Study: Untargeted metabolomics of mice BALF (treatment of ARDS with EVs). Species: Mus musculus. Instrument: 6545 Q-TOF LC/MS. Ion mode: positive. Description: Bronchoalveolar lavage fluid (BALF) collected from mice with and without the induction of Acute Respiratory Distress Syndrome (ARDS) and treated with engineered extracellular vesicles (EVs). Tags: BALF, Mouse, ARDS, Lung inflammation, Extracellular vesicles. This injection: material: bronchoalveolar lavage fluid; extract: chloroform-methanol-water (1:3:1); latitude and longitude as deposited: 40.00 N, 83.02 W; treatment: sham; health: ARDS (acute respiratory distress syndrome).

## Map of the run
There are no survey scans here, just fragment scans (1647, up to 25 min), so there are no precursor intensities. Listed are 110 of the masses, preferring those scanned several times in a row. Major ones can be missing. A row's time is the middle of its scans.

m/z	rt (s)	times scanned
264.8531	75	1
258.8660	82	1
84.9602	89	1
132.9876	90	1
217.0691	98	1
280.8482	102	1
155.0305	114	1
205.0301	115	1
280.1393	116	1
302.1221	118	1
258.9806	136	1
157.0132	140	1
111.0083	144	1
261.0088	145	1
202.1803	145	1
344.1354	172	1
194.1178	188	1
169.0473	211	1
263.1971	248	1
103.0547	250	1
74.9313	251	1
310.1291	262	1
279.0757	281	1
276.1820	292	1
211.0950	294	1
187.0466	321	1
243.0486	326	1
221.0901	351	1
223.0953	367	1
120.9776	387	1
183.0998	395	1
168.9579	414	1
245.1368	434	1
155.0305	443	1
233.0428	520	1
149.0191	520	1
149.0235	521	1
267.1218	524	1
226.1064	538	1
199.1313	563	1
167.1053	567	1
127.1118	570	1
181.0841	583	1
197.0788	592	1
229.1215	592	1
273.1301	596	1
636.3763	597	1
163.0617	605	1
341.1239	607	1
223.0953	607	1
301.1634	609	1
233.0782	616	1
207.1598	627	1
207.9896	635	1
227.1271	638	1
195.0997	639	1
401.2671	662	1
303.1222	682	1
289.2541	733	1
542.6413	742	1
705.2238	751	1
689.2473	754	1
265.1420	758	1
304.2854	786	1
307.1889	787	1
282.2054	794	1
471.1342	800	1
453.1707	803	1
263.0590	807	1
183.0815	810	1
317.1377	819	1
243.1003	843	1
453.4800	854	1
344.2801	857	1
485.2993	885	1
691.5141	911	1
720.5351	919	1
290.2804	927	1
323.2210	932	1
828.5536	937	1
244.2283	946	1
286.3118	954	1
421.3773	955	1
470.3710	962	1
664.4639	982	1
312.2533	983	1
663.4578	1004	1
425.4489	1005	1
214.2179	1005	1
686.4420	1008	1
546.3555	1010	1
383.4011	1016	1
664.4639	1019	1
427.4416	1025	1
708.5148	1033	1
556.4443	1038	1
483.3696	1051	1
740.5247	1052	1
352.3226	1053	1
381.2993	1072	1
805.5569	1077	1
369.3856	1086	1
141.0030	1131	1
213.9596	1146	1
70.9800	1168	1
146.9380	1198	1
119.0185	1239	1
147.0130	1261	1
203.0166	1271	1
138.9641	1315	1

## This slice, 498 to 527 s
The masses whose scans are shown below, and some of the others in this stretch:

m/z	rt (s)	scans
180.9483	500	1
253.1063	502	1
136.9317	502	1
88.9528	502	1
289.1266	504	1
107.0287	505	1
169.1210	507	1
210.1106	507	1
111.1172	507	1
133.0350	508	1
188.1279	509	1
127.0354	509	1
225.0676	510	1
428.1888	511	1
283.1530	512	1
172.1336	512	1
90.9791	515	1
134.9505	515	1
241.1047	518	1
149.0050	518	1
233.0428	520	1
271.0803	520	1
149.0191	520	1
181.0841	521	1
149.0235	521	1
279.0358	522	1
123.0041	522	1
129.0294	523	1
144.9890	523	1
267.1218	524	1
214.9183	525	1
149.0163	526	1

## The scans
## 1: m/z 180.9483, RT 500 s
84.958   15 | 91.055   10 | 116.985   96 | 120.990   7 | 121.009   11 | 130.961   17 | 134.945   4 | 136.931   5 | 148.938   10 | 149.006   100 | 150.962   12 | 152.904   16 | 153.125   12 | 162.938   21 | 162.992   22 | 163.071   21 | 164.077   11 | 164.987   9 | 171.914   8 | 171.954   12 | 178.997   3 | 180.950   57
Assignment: Likely inorganic or metal-containing ion.

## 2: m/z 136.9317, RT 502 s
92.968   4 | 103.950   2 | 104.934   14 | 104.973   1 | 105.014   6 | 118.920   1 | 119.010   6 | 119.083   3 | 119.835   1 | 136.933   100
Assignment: Likely inorganic or metal-containing ion.

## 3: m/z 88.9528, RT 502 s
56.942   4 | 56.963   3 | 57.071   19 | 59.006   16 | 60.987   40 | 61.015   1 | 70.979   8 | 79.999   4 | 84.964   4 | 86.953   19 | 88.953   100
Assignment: Likely inorganic or metal-containing ion.

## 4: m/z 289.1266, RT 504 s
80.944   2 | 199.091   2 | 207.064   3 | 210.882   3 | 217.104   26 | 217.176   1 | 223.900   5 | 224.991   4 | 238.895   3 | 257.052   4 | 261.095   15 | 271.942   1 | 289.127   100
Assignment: C11H22NaO7+; most likely C11H22O7 as [M+Na]+. No structure assigned. Likely class: Carboxylic acids and derivatives. A better scan would help confirm this.
Peak assignments: 217.104: C8H18NaO5+ | 261.095: C9H18NaO7+ | 289.127: precursor
Possible structures for C11H22O7 [M+Na]+ (probability): CCOC(=O)OCCOCCOCCOCCO (in silico) (0.12) | O=C(O)CCOCCOCCOCCOCCO (in silico) (0.03) | something else (0.85)

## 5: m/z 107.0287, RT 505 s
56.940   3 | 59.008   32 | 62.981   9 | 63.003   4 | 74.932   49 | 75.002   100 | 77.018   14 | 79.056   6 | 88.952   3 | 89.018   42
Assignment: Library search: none. No formula scored well. Neutral losses: H2O to 89.018, CH2O to 77.018, CH4O to 75.002.

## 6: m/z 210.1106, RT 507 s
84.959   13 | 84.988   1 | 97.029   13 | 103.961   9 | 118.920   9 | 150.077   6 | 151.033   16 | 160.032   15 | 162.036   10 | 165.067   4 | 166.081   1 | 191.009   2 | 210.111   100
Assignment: Best ion formula, uncertain: C9H17NNaO3+. This ion alone may not settle the call.

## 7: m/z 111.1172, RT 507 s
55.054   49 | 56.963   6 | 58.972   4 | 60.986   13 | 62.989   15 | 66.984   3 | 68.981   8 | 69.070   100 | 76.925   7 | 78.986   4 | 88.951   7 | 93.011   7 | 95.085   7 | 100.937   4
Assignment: C8H15+; most likely C8H16O as [M+H-H2O]+. No structure assigned. A better scan would help confirm this.
Peak assignments: 55.054: C4H7+ | 69.070: C5H9+
Possible structures for C8H16O [M+H-H2O]+ (probability): Octanal, CCCCCCCC=O (0.20) | 1-Octen-3-ol, C=CC(O)CCCCC (0.10) | 2-Octanone, CCCCCCC(C)=O (0.05) | something else (0.65)

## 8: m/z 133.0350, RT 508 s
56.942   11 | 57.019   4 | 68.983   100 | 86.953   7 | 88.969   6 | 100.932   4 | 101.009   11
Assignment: Likely magnesium adduct ion: MgC3H9O4+.

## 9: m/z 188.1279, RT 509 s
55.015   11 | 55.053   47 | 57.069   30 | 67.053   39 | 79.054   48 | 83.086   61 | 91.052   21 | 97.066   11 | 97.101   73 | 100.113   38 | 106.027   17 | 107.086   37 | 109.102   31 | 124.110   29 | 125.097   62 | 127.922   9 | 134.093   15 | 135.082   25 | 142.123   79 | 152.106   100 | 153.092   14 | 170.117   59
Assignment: C9H18NO3+; most likely C9H17NO3 as [M+H]+. No structure assigned.
Peak assignments: 57.069: C4H9+ | 79.054: C6H7+ | 83.086: C6H11+ | 97.101: C7H13+ | 100.113: C6H14N+ | 107.086: C8H11+ | 109.102: C8H13+ | 135.082: C9H11O+ | 142.123: C8H16NO+ | 152.106: C9H14NO+ | 153.092: C9H13O2+ | 170.117: C9H16NO2+

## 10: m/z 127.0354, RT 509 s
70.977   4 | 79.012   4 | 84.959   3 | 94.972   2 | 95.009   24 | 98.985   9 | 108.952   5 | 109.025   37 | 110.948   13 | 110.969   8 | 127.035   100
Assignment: Likely magnesium adduct ion: MgC3H7N2O2+. A better scan would help confirm this.

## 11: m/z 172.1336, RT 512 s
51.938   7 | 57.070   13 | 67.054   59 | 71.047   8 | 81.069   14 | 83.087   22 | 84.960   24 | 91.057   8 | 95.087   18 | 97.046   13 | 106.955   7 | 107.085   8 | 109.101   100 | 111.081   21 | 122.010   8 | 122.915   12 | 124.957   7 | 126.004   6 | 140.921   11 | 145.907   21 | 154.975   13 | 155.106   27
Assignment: Ion formula C9H18NO2+; adduct and structure open.
Peak assignments: 57.070: C4H9+ | 67.054: C5H7+ | 107.085: C8H11+ | 109.101: C8H13+ | 111.081: C7H11O+ | 155.106: C9H15O2+

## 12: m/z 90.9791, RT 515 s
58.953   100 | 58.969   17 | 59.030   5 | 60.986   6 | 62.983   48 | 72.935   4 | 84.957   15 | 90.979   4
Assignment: Likely salt cluster ion.

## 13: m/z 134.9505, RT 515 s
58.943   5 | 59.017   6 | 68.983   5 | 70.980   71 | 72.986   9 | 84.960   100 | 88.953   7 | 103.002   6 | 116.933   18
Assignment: Likely inorganic or metal-containing ion.

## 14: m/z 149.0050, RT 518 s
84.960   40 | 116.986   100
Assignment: Likely inorganic or metal-containing ion.

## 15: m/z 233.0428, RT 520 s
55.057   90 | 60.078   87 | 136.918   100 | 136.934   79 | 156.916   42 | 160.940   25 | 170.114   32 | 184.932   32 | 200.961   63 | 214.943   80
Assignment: Likely inorganic or metal-containing ion.

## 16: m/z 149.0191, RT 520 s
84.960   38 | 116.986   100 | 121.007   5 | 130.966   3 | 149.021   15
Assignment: Likely inorganic or metal-containing ion.

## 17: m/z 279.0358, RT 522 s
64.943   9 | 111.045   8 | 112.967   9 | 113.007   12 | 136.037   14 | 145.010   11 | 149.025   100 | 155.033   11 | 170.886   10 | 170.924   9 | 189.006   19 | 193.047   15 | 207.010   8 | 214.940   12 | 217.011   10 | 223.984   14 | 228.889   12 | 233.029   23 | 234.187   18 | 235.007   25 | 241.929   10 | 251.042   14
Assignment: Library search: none. No formula scored well. Neutral losses: CH2O2 to 233.029.

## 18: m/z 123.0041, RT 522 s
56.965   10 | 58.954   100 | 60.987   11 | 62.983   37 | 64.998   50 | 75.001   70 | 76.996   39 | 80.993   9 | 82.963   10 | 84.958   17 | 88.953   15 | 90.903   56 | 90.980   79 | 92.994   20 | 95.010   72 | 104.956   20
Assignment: Likely inorganic or metal-containing ion. A better scan would help confirm this.

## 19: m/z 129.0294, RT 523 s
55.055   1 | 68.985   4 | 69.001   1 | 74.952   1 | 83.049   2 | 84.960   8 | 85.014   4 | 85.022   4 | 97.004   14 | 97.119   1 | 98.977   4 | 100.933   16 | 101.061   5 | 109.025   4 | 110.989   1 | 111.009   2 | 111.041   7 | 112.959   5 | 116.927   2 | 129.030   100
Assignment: Likely inorganic or metal-containing ion. A better scan would help confirm this.

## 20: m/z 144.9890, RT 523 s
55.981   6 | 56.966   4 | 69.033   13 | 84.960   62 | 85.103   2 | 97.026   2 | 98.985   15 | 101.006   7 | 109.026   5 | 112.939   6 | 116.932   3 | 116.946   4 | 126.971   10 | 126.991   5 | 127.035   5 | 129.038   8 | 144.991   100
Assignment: Likely inorganic or metal-containing ion. A better scan would help confirm this.

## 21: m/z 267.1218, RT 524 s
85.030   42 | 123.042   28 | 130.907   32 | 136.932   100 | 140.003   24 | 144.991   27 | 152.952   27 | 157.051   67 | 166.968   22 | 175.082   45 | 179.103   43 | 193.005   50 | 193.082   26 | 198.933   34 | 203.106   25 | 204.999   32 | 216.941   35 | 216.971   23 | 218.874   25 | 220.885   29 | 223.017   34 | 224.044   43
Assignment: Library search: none. No formula scored well. Neutral losses: CH2O2 + H2O to 203.106.

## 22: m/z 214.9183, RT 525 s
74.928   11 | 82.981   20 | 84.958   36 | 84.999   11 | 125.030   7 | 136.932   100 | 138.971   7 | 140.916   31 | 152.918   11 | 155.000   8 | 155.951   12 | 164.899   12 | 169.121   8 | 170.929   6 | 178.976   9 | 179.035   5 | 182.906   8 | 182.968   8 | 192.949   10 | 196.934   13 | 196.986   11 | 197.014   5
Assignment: Likely inorganic or metal-containing ion.

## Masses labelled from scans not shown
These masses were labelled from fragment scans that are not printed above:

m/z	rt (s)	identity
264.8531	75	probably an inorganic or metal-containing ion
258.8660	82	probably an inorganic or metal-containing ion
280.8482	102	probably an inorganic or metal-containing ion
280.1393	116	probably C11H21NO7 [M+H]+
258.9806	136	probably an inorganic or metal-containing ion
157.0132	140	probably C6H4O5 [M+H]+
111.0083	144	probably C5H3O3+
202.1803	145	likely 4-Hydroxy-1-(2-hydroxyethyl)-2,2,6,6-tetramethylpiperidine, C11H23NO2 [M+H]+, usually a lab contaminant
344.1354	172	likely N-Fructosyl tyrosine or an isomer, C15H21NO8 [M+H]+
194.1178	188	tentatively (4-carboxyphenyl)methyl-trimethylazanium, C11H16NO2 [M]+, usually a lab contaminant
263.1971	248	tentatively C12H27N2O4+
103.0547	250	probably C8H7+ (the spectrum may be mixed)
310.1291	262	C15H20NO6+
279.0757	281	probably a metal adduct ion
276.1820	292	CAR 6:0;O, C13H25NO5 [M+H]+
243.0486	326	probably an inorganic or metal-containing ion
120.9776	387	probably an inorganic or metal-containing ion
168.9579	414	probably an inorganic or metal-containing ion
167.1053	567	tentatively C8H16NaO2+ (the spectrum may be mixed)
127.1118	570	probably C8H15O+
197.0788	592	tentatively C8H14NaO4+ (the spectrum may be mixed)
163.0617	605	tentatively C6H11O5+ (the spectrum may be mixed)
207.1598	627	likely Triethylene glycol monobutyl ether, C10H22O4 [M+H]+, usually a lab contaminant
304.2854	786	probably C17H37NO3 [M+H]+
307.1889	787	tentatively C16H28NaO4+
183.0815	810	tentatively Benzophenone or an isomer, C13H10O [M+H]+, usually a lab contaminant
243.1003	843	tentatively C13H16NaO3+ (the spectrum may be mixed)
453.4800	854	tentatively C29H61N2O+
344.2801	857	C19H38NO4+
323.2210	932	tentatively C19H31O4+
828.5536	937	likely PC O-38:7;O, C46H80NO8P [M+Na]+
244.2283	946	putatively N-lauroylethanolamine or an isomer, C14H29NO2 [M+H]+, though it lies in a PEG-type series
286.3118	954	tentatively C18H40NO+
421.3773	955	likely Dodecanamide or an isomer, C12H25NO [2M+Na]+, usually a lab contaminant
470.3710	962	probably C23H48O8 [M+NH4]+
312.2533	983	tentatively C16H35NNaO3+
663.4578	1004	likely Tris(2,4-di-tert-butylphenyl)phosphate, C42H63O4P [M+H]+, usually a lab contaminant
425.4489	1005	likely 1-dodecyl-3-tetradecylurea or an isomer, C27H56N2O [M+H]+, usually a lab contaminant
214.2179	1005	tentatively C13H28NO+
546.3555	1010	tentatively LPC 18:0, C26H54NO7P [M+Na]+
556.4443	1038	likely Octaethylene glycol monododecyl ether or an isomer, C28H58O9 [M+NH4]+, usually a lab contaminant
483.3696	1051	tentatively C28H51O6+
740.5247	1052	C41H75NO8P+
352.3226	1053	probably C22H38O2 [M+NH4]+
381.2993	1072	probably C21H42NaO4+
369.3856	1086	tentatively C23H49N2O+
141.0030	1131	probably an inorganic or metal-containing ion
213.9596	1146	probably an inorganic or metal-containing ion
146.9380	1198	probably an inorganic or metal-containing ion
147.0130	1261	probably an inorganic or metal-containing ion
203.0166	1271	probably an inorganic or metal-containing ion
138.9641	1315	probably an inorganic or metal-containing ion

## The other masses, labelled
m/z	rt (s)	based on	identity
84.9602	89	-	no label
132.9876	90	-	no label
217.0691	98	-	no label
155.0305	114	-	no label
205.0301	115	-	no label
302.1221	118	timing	probably [M+Na]+ of the molecule that gives 280.1393 (C11H21NO7)
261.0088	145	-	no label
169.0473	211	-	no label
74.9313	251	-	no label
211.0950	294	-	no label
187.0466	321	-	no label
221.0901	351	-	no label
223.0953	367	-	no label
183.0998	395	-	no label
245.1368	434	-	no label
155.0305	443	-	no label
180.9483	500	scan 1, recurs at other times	probably an inorganic or metal-containing ion (perhaps background, or a peak's tail)
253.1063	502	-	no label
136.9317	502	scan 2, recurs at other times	probably an inorganic or metal-containing ion (perhaps background, or a peak's tail)
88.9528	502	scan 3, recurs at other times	probably an inorganic or metal-containing ion (perhaps background, or a peak's tail)
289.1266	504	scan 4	probably C11H22O7 [M+Na]+
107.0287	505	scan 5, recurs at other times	no label (perhaps background, or a peak's tail)
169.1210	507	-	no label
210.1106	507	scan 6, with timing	probably [M+Na]+ of the molecule that gives 188.1279 (C9H17NO3)
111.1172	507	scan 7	probably C8H16O [M+H-H2O]+
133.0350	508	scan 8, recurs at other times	probably a magnesium adduct ion (perhaps background, or a peak's tail)
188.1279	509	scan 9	probably C9H17NO3 [M+H]+
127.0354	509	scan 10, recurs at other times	probably a magnesium adduct ion (perhaps background, or a peak's tail)
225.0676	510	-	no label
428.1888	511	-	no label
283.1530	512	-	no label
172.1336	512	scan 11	C9H18NO2+
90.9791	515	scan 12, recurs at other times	probably a salt cluster ion (perhaps background, or a peak's tail)
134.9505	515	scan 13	probably an inorganic or metal-containing ion
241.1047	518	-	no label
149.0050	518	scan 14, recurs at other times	probably an inorganic or metal-containing ion (perhaps background, or a peak's tail)
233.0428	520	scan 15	probably an inorganic or metal-containing ion
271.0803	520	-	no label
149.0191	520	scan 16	probably an inorganic or metal-containing ion
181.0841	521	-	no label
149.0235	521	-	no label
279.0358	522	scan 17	no label
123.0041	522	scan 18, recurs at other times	probably an inorganic or metal-containing ion (perhaps background, or a peak's tail)
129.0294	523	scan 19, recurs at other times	probably an inorganic or metal-containing ion (perhaps background, or a peak's tail)
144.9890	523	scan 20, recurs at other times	probably an inorganic or metal-containing ion (perhaps background, or a peak's tail)
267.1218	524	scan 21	no label
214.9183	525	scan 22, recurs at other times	probably an inorganic or metal-containing ion (perhaps background, or a peak's tail)
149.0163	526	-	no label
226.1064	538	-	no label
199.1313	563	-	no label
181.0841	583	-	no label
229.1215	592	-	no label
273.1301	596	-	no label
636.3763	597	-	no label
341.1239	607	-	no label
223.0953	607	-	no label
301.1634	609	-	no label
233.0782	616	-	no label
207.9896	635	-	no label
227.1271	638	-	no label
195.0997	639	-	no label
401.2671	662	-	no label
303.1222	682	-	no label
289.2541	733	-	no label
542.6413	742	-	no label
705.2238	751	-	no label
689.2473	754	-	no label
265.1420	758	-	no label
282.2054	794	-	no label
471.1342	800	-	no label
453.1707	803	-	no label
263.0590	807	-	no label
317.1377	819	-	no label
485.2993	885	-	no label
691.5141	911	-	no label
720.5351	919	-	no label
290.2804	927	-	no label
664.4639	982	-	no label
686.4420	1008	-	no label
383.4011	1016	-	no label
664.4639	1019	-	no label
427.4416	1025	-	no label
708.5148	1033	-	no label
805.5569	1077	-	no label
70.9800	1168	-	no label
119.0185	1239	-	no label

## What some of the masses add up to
- At 116 s, 2 masses probably come from one molecule, C11H21NO7: 280.1393 [M+H]+ and 302.1221 [M+Na]+.
- At 509 s, 2 masses probably come from one molecule, C9H17NO3: 188.1279 [M+H]+ and 210.1106 [M+Na]+.